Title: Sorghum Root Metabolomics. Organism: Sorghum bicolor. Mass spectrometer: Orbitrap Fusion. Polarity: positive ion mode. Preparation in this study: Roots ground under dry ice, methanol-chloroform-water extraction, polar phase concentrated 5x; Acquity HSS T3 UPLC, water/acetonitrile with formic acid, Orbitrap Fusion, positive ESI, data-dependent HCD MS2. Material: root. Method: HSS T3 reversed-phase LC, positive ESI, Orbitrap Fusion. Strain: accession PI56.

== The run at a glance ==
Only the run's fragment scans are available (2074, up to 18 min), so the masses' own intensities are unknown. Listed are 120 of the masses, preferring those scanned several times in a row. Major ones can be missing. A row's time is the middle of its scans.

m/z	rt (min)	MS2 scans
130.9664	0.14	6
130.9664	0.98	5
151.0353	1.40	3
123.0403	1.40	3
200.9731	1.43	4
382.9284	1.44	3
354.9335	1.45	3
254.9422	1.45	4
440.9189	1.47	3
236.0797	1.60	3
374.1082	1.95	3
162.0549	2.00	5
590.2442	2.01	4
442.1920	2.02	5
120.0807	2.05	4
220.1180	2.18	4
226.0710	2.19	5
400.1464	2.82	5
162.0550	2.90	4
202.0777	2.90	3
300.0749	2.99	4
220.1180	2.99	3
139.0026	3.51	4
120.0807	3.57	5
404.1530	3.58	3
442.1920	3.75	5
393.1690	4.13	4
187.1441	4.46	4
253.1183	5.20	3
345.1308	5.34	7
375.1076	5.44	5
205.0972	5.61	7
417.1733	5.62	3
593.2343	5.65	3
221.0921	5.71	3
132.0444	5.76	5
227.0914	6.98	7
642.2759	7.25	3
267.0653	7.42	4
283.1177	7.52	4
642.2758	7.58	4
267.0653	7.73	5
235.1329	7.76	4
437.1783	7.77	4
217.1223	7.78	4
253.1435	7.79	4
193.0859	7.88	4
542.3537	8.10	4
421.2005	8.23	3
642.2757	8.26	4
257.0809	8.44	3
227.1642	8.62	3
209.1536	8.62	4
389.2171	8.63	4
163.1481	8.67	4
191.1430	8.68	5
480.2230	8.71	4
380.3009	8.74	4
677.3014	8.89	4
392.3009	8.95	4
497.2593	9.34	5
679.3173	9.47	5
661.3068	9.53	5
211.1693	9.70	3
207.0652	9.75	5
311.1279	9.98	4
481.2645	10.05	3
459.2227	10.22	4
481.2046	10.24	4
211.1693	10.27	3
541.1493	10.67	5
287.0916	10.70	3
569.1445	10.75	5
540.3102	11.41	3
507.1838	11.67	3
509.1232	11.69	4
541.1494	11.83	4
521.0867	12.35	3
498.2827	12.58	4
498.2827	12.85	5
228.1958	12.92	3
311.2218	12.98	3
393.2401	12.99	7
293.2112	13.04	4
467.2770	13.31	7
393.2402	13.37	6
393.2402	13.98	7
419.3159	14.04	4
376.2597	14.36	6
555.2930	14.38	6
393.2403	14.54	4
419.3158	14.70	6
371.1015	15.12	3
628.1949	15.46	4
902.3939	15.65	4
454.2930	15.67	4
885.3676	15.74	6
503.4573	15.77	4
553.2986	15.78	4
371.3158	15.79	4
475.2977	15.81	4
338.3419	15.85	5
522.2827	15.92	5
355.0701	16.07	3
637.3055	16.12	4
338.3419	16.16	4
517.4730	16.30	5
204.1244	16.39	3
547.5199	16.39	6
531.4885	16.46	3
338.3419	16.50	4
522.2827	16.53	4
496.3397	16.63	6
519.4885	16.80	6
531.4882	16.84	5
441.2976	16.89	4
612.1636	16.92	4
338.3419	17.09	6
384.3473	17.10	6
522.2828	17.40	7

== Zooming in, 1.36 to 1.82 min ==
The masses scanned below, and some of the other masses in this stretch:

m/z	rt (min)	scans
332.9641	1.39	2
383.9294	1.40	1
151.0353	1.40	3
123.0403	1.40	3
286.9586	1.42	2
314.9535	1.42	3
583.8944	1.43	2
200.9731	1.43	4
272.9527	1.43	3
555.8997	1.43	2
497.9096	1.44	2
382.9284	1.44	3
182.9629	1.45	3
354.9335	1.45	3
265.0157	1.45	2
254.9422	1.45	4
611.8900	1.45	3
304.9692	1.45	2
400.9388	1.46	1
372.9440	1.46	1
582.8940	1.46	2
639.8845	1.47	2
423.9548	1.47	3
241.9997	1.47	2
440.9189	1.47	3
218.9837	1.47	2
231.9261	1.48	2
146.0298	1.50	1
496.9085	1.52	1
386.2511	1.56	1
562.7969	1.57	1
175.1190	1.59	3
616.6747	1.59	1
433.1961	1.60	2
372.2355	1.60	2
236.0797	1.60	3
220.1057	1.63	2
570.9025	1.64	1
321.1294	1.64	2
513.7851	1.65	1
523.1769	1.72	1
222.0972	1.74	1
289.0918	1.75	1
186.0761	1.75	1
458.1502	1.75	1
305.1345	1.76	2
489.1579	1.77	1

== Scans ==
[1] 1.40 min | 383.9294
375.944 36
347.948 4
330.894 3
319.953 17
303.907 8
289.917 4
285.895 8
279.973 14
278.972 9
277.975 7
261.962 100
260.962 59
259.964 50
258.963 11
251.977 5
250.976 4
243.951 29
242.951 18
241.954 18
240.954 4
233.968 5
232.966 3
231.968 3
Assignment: Reads as inorganic or metal-containing ion. Estimated probability 0.80.

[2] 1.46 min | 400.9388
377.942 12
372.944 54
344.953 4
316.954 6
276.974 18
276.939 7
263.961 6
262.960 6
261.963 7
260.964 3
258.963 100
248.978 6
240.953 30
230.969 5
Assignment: Reads as inorganic or metal-containing ion. Estimated probability 0.80.

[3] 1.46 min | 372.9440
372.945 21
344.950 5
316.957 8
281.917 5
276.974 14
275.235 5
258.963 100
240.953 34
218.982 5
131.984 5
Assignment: Reads as inorganic or metal-containing ion. Estimated probability 0.80.

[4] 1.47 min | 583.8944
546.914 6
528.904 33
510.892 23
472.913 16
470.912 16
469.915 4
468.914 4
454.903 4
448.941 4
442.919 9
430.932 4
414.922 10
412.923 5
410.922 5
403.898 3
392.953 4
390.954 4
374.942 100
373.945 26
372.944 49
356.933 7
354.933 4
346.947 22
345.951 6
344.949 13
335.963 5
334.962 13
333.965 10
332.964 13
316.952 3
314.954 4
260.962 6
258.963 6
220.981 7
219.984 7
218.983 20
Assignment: Reads as inorganic or metal-containing ion. Estimated probability 0.80.

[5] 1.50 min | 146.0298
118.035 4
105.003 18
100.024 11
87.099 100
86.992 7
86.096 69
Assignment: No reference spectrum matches. No formula scored well. Neutral losses: CH2O2 to 100.024.

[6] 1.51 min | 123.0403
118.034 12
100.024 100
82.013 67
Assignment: Probably not a sample metabolite as such: magnesium adduct ion, MgC4H7N2O+. Estimated probability 0.86.

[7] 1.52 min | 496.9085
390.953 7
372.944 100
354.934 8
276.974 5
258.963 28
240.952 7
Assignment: Reads as inorganic or metal-containing ion. Estimated probability 0.80.

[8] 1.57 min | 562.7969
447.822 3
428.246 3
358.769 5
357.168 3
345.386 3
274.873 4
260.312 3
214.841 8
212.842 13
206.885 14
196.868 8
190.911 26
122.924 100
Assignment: Reads as inorganic or metal-containing ion. Estimated probability 0.80.

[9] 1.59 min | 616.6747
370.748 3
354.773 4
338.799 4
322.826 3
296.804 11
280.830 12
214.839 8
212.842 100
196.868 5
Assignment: Reads as inorganic or metal-containing ion. Estimated probability 0.80.

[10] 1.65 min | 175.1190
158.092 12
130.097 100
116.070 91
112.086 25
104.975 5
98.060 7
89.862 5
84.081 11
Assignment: C6H14N4O2, seen as [M+H]+; assigned to Arginine, NC(N)=NCCCC(N)C(=O)O. Estimated probability 0.91.
Peak formulas, by exact mass:
- m/z 84.081 C5H10N+ loss of CH5N3O2
- m/z 98.060 C5H8NO+ loss of CH7N3O
- m/z 112.086 C5H10N3+ loss of CH5NO2
- m/z 116.070 C5H10NO2+ (piece *CCCC(N)C(=O)O)
- m/z 130.097 C5H12N3O+ loss of CH3NO
- m/z 158.092 C6H12N3O2+ loss of NH3
Ranked candidates for C6H14N4O2 [M+H]+:
- Arginine, NC(N)=NCCCC(N)C(=O)O (0.91)
- not listed (0.09)

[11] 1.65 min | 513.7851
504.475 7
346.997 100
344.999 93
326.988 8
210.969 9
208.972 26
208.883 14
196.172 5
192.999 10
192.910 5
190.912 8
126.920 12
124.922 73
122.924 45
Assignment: Reads as inorganic or metal-containing ion. A better scan would help confirm this. Estimated probability 0.78.

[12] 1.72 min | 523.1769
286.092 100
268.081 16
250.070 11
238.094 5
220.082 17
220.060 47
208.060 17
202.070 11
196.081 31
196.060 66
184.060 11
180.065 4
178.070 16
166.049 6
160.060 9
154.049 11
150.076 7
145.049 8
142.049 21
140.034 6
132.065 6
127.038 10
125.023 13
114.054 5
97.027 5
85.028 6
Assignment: Best ion formula, uncertain: C20H31N2O14+. Estimated probability 0.55.
Peak formulas, by exact mass:
- m/z 85.028 C4H5O2+
- m/z 97.027 C5H5O2+
- m/z 114.054 C5H8NO2+
- m/z 125.023 C6H5O3+
- m/z 127.038 C6H7O3+
- m/z 132.065 C5H10NO3+
- m/z 140.034 C6H6NO3+
- m/z 142.049 C6H8NO3+
- m/z 145.049 C6H9O4+
- m/z 150.076 C5H12NO4+
- m/z 154.049 C7H8NO3+
- m/z 160.060 C6H10NO4+
- m/z 166.049 C8H8NO3+
- m/z 178.070 C6H12NO5+
- m/z 184.060 C8H10NO4+
- m/z 196.060 C9H10NO4+
- m/z 196.081 C6H14NO6+
- m/z 202.070 C8H12NO5+
- m/z 208.060 C10H10NO4+
- m/z 220.060 C11H10NO4+
- m/z 220.082 C8H14NO6+
- m/z 250.070 C12H12NO5+
- m/z 268.081 C12H14NO6+
- m/z 286.092 C12H16NO7+

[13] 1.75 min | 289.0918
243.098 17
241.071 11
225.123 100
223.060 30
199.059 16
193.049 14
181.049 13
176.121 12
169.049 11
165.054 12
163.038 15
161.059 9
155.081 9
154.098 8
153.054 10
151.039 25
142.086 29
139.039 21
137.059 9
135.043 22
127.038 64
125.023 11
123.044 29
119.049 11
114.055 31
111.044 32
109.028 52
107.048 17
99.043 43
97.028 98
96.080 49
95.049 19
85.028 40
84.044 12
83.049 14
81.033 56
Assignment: Ion formula C12H17O8+; adduct and structure open. Estimated probability 0.99.
Peak formulas, by exact mass:
- m/z 81.033 C5H5O+
- m/z 83.049 C5H7O+
- m/z 85.028 C4H5O2+
- m/z 95.049 C6H7O+
- m/z 97.028 C5H5O2+
- m/z 99.043 C5H7O2+
- m/z 107.048 C7H7O+
- m/z 109.028 C6H5O2+
- m/z 111.044 C6H7O2+
- m/z 119.049 C8H7O+
- m/z 123.044 C7H7O2+
- m/z 125.023 C6H5O3+
- m/z 127.038 C6H7O3+
- m/z 135.043 C8H7O2+
- m/z 137.059 C8H9O2+
- m/z 139.039 C7H7O3+
- m/z 151.039 C8H7O3+
- m/z 153.054 C8H9O3+
- m/z 161.059 C10H9O2+
- m/z 163.038 C9H7O3+
- m/z 165.054 C9H9O3+
- m/z 169.049 C8H9O4+
- m/z 181.049 C9H9O4+
- m/z 193.049 C10H9O4+
- m/z 199.059 C9H11O5+ loss of C3H6O3
- m/z 223.060 C11H11O5+

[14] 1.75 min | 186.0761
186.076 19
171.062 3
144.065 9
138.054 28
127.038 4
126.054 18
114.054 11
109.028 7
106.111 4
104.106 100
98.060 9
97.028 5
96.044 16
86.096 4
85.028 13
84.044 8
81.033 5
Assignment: Ion formula C8H12NO4+; adduct and structure open.

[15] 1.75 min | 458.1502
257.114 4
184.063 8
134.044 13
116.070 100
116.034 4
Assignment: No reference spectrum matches. No formula scored well. Neutral losses: C12H20O10 to 134.044. Small ions: 116.070 C5H10NO2+.

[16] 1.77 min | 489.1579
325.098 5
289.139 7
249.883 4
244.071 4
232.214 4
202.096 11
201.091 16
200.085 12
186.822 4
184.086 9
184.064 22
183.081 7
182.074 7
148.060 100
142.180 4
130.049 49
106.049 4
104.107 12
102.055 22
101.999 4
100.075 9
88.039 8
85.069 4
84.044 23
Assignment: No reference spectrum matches. No formula scored well. Small ions: 148.060 C5H10NO4+, 130.049 C5H8NO3+, 104.107 C5H14NO+, 102.055 C4H8NO2+, 100.075 C5H10NO+, 88.039 C3H6NO2+, 84.044 C4H6NO+. Often a marker: 84.044 (glutamate or glutamine fragment); isomers are possible.

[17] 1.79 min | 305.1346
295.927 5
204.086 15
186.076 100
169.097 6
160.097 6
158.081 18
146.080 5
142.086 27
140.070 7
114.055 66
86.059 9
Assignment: Deoxymugineic acid (DMA), C12H20N2O7, [M+H]+, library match (level 2). SMILES O=C(O)C(O)CCNC(CCN1CCC1C(=O)O)C(=O)O.
Peak formulas, by exact mass:
- m/z 86.059 C4H8NO+
- m/z 114.055 C5H8NO2+ (piece *CN1CCC1C(=O)O)
- m/z 140.070 C7H10NO2+
- m/z 142.086 C7H12NO2+
- m/z 146.080 C6H12NO3+
- m/z 158.081 C7H12NO3+
- m/z 160.097 C7H14NO3+
- m/z 169.097 C8H13N2O2+
- m/z 186.076 C8H12NO4+ (piece *C(CCN1CCC1C(=O)O)C(=O)O)
- m/z 204.086 C8H14NO5+ (piece *CCC(NCCC(O)C(=O)O)C(=O)O)

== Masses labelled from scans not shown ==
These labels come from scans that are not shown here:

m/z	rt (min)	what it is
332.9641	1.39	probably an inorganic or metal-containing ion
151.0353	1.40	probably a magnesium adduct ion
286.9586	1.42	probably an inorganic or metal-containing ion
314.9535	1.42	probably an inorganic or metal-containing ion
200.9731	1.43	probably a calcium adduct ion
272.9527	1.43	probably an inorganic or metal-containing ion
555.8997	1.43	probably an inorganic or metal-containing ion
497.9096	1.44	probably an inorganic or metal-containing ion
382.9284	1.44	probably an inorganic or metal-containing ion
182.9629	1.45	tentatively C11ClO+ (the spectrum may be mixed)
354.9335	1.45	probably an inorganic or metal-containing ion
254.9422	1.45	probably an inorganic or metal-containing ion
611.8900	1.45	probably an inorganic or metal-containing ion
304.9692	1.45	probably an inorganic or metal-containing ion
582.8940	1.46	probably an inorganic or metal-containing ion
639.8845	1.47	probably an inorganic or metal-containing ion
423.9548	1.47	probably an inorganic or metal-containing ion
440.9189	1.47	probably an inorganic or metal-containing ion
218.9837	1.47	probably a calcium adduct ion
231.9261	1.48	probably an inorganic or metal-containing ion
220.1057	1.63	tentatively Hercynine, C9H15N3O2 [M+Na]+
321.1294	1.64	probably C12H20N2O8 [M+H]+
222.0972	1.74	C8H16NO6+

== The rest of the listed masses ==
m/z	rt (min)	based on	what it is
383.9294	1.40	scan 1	probably an inorganic or metal-containing ion
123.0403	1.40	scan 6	probably a magnesium adduct ion
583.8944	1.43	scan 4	probably an inorganic or metal-containing ion
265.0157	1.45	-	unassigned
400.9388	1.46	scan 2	probably an inorganic or metal-containing ion
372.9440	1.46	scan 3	probably an inorganic or metal-containing ion
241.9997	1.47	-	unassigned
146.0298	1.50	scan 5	unassigned
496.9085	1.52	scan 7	probably an inorganic or metal-containing ion
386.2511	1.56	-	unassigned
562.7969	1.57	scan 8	probably an inorganic or metal-containing ion
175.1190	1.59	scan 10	Arginine, C6H14N4O2 [M+H]+
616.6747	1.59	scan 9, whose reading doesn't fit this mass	unassigned
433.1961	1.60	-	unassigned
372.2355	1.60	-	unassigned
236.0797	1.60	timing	probably [M+K]+ of the molecule that gives 220.1057 (tentatively Hercynine)
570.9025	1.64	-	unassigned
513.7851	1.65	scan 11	probably an inorganic or metal-containing ion
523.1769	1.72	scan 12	tentatively C20H31N2O14+
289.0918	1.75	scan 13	C12H17O8+
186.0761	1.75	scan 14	probably C8H12NO4+
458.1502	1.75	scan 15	unassigned
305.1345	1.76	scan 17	putatively Deoxymugineic acid (DMA), C12H20N2O7 [M+H]+
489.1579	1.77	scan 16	unassigned

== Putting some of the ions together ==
- At 1.63 min, 2 masses probably come from one molecule, tentatively Hercynine (C9H15N3O2): 220.1057 [M+Na]+ and 236.0797 [M+K]+.